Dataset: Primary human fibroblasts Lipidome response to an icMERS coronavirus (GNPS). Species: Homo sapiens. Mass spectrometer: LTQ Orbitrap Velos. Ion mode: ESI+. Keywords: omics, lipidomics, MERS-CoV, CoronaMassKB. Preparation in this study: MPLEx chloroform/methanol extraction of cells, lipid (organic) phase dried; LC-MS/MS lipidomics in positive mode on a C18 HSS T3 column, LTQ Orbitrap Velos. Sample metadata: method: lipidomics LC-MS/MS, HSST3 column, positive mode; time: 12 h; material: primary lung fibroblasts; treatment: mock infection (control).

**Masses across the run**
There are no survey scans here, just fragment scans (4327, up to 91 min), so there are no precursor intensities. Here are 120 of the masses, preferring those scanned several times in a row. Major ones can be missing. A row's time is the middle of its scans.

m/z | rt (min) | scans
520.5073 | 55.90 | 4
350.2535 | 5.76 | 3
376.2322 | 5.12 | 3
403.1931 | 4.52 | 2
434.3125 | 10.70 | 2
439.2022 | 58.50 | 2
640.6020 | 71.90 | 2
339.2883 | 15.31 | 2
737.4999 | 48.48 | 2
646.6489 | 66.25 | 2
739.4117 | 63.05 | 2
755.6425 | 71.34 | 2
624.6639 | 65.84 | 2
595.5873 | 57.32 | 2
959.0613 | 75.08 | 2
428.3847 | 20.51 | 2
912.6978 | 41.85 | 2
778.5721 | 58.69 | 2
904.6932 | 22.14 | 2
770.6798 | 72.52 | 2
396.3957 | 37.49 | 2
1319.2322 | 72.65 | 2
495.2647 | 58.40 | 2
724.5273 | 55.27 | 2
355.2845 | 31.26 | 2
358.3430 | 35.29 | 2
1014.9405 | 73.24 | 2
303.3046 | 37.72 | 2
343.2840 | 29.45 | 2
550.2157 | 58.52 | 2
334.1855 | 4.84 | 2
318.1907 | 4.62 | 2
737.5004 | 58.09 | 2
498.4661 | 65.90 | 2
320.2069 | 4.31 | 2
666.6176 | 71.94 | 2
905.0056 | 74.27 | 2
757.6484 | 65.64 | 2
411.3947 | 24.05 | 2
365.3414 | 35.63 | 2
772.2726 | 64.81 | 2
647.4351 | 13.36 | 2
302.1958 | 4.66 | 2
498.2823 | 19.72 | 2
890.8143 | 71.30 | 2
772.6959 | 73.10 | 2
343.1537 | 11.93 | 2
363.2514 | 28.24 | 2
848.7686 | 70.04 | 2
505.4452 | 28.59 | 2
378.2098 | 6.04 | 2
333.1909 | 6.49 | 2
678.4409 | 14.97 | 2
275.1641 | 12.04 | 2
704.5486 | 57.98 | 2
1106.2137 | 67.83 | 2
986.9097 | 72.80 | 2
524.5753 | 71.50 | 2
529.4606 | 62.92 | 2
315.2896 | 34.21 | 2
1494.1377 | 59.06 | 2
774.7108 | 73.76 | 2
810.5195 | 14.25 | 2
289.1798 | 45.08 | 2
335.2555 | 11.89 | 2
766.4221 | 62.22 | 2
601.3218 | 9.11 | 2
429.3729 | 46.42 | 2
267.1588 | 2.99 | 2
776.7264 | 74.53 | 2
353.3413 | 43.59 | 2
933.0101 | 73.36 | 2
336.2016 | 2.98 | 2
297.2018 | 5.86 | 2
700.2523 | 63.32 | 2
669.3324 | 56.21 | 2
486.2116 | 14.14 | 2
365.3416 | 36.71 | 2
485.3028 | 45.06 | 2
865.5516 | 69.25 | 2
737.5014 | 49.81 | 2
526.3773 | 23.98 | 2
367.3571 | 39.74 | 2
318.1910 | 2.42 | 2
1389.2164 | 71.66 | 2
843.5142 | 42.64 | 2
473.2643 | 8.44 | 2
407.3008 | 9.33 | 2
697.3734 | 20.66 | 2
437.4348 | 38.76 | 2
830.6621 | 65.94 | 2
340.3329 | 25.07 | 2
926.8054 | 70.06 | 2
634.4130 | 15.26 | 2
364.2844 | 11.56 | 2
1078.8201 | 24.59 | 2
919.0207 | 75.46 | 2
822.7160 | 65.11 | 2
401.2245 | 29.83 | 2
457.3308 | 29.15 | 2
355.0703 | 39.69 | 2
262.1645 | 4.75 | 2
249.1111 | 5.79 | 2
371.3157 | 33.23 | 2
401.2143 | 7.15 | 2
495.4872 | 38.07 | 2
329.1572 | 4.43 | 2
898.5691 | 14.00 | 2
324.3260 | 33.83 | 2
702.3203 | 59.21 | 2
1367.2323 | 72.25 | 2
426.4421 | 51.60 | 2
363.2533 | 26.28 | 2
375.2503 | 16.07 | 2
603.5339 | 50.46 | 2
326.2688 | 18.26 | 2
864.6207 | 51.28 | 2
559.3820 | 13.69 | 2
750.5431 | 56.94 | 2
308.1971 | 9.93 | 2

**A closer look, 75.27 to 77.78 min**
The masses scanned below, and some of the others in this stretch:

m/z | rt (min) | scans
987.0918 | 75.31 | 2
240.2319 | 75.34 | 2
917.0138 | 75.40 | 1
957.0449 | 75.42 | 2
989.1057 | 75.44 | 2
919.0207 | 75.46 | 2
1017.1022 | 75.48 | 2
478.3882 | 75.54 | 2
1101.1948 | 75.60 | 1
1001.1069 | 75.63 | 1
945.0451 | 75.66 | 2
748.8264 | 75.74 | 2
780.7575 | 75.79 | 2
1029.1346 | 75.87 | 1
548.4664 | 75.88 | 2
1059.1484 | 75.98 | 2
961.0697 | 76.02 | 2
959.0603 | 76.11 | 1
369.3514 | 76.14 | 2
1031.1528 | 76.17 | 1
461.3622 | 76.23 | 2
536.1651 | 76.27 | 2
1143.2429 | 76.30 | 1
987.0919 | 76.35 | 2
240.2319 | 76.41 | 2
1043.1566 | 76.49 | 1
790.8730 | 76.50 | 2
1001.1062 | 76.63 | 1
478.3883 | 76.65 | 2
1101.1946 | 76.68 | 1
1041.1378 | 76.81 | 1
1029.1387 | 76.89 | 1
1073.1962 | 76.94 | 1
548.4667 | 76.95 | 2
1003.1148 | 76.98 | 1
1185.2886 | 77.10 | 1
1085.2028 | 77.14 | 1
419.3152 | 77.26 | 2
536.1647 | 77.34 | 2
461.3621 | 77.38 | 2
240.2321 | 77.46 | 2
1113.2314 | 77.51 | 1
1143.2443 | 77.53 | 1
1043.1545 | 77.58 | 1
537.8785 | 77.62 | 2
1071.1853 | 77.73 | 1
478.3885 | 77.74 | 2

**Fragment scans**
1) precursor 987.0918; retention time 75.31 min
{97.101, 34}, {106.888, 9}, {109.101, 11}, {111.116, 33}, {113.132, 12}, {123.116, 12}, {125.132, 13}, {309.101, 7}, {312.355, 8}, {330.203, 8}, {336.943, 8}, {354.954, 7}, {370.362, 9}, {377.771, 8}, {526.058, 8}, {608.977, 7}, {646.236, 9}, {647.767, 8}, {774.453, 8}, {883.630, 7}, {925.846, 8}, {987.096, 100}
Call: By mass alone: 125.132 C9H17+, 123.116 C9H15+, 113.132 C8H17+, 111.116 C8H15+, 109.101 C8H13+, 97.101 C7H13+.

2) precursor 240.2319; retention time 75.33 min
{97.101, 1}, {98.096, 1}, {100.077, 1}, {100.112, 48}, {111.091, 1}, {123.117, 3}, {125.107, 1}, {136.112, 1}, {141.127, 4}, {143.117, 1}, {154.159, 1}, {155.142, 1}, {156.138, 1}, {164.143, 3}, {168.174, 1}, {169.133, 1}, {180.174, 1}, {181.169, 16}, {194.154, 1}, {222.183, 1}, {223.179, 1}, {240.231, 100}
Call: Likely formula C15H29NO ([M+H]+, ion C15H30NO+). Estimated probability 0.76.
Peaks: 240.231 precursor | 141.127 C9H17O+ (C6H13N lost) | 123.117 C9H15+ | 100.112 C6H14N+

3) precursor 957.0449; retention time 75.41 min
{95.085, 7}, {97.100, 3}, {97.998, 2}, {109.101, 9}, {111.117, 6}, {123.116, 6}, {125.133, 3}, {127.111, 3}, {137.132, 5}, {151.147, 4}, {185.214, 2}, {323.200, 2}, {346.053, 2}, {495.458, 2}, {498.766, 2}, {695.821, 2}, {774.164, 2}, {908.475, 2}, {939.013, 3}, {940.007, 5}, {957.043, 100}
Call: By mass alone: 151.147 C11H19+, 137.132 C10H17+, 125.133 C9H17+, 123.116 C9H15+, 111.117 C8H15+, 109.101 C8H13+, 97.100 C7H13+, 95.085 C7H11+.

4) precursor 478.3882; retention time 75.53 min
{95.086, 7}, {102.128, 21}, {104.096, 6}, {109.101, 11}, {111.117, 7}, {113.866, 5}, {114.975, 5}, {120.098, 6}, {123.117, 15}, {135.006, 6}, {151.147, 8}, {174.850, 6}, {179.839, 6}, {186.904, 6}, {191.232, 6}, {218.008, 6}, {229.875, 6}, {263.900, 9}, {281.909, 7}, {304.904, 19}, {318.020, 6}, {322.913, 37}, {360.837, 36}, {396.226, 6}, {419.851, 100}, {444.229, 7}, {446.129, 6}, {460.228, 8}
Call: Tentative composition C29H52NO4+. A better scan would help confirm this.

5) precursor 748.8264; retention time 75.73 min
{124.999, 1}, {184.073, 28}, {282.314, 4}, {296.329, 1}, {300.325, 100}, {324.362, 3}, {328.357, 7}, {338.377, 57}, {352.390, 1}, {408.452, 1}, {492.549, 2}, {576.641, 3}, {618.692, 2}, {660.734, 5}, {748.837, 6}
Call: Formula only (level 4): ion C51H106NO+; adduct uncertain.
Peaks: 660.734 C46H94N+ (C5H12O lost) | 338.377 C23H48N+ | 328.357 C21H46NO+ | 300.325 C19H42NO+ | 282.314 C19H40N+

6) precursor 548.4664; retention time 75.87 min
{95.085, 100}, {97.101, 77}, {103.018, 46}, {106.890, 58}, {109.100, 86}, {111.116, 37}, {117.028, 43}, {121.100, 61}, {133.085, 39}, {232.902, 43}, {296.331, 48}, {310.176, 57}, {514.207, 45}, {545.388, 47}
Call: Tentative composition C34H62NO4+. Estimated probability 0.79.
Peaks: 296.331 C20H42N+ | 121.100 C9H13+ | 111.116 C8H15+ | 109.100 C8H13+ | 97.101 C7H13+ | 95.085 C7H11+

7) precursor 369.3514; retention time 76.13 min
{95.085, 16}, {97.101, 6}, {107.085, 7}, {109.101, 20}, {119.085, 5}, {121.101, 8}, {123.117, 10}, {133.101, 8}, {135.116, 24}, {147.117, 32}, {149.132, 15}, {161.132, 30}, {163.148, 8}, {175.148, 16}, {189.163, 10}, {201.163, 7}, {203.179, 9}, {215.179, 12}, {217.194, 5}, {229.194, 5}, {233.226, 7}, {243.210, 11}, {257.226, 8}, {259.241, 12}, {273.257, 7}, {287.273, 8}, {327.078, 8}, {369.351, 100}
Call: The ion is C27H45+. Estimated probability 1.00. Class: Steroids and steroid derivatives.
Peaks: 369.351 precursor | 287.273 C21H35+ (C6H10 lost) | 273.257 C20H33+ (C7H12 lost) | 259.241 C19H31+ | 257.226 C19H29+ | 243.210 C18H27+ | 233.226 C17H29+ | 229.194 C17H25+ | 217.194 C16H25+ | 215.179 C16H23+ | 203.179 C15H23+ | 201.163 C15H21+ | 189.163 C14H21+ | 175.148 C13H19+ | 163.148 C12H19+ | 161.132 C12H17+ | 149.132 C11H17+ | 147.117 C11H15+ | 135.116 C10H15+ | 133.101 C10H13+ | 123.117 C9H15+ | 121.101 C9H13+ | 119.085 C9H11+ | 109.101 C8H13+ | 107.085 C8H11+ | 97.101 C7H13+ | 95.085 C7H11+

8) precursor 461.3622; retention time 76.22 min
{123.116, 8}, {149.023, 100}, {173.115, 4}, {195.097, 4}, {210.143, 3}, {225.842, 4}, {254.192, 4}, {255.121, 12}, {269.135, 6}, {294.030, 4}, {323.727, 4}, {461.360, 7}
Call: Likely formula C29H48O4 ([M+H]+, ion C29H49O4+). Estimated probability 0.84. Class: Benzene and substituted derivatives. A better scan would help confirm this.
Structure candidates for C29H48O4 [M+H]+, most likely first: 1-O-decyl 2-O-undecyl benzene-1,2-dicarboxylate, CCCCCCCCCCCOC(=O)c1ccccc1C(=O)OCCCCCCCCCC, p=0.18 | 2-henicosoxycarbonylbenzoic acid, CCCCCCCCCCCCCCCCCCCCCOC(=O)c1ccccc1C(=O)O, p=0.07 | 1-O-decyl 2-O-(9-methyldecyl) benzene-1,2-dicarboxylate, CCCCCCCCCCOC(=O)c1ccccc1C(=O)OCCCCCCCCC(C)C, p=0.03 | none of these, p=0.72
Peaks: 461.360 precursor | 149.023 C8H5O3+ | 123.116 C9H15+

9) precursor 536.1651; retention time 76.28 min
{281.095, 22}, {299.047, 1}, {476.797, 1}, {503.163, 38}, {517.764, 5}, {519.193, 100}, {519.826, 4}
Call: Reads as siloxane background ion. A better scan would help confirm this. Estimated probability 0.93.

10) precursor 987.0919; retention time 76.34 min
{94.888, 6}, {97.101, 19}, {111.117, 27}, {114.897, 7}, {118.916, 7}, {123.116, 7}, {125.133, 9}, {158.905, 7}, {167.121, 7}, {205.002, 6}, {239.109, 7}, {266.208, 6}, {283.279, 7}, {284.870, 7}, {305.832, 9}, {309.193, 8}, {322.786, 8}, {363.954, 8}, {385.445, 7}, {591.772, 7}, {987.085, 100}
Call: By mass alone: 125.133 C9H17+, 123.116 C9H15+, 111.117 C8H15+, 97.101 C7H13+.

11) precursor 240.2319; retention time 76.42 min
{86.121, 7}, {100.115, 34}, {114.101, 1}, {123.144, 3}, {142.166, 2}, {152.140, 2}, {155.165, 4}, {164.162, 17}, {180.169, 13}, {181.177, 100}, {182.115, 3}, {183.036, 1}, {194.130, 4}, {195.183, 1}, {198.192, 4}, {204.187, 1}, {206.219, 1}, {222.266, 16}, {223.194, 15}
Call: Tentative composition C15H30NO+. A better scan would help confirm this. Much of the strong signal is not assigned to this ion.

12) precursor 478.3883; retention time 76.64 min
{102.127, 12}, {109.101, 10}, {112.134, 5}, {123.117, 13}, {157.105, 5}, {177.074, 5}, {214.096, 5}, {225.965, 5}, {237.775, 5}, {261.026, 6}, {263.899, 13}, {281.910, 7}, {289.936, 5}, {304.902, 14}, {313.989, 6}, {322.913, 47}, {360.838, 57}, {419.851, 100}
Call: By mass alone: 123.117 C9H15+, 109.101 C8H13+, 102.127 C6H16N+.

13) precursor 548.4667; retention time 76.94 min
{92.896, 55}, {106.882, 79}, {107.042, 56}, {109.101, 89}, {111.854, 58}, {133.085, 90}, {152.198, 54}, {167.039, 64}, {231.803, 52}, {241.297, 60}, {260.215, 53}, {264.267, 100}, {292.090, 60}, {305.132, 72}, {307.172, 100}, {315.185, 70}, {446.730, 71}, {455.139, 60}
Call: Tentative composition C34H62NO4+.

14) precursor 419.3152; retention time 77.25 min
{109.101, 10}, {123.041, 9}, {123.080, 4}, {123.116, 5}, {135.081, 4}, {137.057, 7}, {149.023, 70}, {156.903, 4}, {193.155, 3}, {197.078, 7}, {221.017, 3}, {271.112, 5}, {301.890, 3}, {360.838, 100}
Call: Likely formula C26H42O4 ([M+H]+, ion C26H43O4+).

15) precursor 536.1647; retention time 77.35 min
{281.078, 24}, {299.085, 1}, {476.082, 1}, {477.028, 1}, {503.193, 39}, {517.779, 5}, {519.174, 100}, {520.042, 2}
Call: Reads as siloxane background ion. A better scan would help confirm this. Estimated probability 0.93.

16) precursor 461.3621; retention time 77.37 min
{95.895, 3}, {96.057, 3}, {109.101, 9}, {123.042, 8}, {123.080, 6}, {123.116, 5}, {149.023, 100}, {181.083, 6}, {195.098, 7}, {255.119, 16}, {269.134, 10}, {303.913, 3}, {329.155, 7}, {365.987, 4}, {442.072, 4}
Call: Likely formula C29H48O4 ([M+H]+, ion C29H49O4+). Estimated probability 0.89. Class: Benzene and substituted derivatives. A better scan would help confirm this.
Structure candidates for C29H48O4 [M+H]+, most likely first: 1-O-decyl 2-O-undecyl benzene-1,2-dicarboxylate, CCCCCCCCCCCOC(=O)c1ccccc1C(=O)OCCCCCCCCCC, p=0.22 | CCCCCCCCCCCCCCOC(=O)c1ccccc1C(=O)OC(C(C)C)C(C)C, p=0.04 | 2-O-heptan-2-yl 1-O-tetradecyl benzene-1,2-dicarboxylate, CCCCCCCCCCCCCCOC(=O)c1ccccc1C(=O)OC(C)CCCCC, p=0.03 | 1-O-decyl 2-O-(9-methyldecyl) benzene-1,2-dicarboxylate, CCCCCCCCCCOC(=O)c1ccccc1C(=O)OCCCCCCCCC(C)C, p=0.03 | none of these, p=0.68
Peaks: 149.023 C8H5O3+ | 123.116 C9H15+ | 123.080 C8H11O+ | 109.101 C8H13+

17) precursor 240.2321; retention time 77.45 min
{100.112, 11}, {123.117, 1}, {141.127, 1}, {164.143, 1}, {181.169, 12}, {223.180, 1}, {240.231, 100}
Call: Tentative composition C15H30NO+.

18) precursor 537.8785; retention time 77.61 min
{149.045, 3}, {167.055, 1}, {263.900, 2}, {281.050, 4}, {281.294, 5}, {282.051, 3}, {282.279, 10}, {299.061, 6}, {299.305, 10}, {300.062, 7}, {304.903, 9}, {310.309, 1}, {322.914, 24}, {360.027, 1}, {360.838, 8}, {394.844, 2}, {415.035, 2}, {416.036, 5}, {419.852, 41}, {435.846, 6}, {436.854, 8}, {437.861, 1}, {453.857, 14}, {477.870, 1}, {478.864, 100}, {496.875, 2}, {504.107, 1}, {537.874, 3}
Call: Reads as inorganic or metal-containing ion. Estimated probability 0.80.

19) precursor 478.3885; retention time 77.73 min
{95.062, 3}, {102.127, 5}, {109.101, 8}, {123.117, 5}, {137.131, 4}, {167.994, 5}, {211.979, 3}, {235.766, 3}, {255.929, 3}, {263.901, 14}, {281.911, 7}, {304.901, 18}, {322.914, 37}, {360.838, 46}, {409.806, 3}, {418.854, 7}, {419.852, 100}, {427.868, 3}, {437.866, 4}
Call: Tentative composition C29H52NO4+. A better scan would help confirm this. Much of the strong signal is not assigned to this ion.

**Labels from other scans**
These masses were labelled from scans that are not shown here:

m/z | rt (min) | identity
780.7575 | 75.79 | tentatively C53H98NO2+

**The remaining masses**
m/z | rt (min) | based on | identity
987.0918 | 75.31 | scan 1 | unknown
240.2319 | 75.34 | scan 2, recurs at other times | probably C15H29NO [M+H]+ (perhaps background, or a peak's tail)
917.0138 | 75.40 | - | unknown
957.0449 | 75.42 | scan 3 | unknown
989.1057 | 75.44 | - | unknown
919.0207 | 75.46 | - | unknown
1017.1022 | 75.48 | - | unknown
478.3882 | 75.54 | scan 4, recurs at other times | tentatively C29H52NO4+ (perhaps background, or a peak's tail)
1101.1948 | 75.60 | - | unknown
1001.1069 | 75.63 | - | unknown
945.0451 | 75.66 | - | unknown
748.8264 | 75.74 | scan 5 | C51H106NO+
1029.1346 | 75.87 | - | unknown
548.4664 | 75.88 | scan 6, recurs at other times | tentatively C34H62NO4+ (perhaps background, or a peak's tail)
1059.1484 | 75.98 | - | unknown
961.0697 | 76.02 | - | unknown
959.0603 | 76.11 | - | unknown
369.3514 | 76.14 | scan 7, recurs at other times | C27H45+ (perhaps background, or a peak's tail)
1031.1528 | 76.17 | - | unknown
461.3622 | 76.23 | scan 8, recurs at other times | probably C29H48O4 [M+H]+ (perhaps background, or a peak's tail)
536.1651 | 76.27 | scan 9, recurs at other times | probably a siloxane background ion (perhaps background, or a peak's tail)
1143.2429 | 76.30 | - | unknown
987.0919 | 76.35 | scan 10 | unknown
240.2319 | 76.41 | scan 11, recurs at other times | tentatively C15H30NO+ (the spectrum may be mixed) (perhaps background, or a peak's tail)
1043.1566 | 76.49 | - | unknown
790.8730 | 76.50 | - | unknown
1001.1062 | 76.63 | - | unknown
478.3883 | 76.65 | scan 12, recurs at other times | unknown (perhaps background, or a peak's tail)
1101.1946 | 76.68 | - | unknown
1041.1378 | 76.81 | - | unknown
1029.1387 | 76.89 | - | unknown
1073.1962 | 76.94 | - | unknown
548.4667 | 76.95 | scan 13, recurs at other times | tentatively C34H62NO4+ (perhaps background, or a peak's tail)
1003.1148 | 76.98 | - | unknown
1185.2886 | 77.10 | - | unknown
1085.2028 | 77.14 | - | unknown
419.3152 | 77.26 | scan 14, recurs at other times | probably C26H42O4 [M+H]+ (perhaps background, or a peak's tail)
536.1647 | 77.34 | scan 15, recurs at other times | probably a siloxane background ion (perhaps background, or a peak's tail)
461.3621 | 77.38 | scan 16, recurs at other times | probably C29H48O4 [M+H]+ (perhaps background, or a peak's tail)
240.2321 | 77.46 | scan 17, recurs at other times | tentatively C15H30NO+ (perhaps background, or a peak's tail)
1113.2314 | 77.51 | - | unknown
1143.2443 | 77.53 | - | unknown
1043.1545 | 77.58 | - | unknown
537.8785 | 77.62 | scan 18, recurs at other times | probably an inorganic or metal-containing ion (perhaps background, or a peak's tail)
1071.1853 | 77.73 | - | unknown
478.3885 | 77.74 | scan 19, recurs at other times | tentatively C29H52NO4+ (the spectrum may be mixed) (perhaps background, or a peak's tail)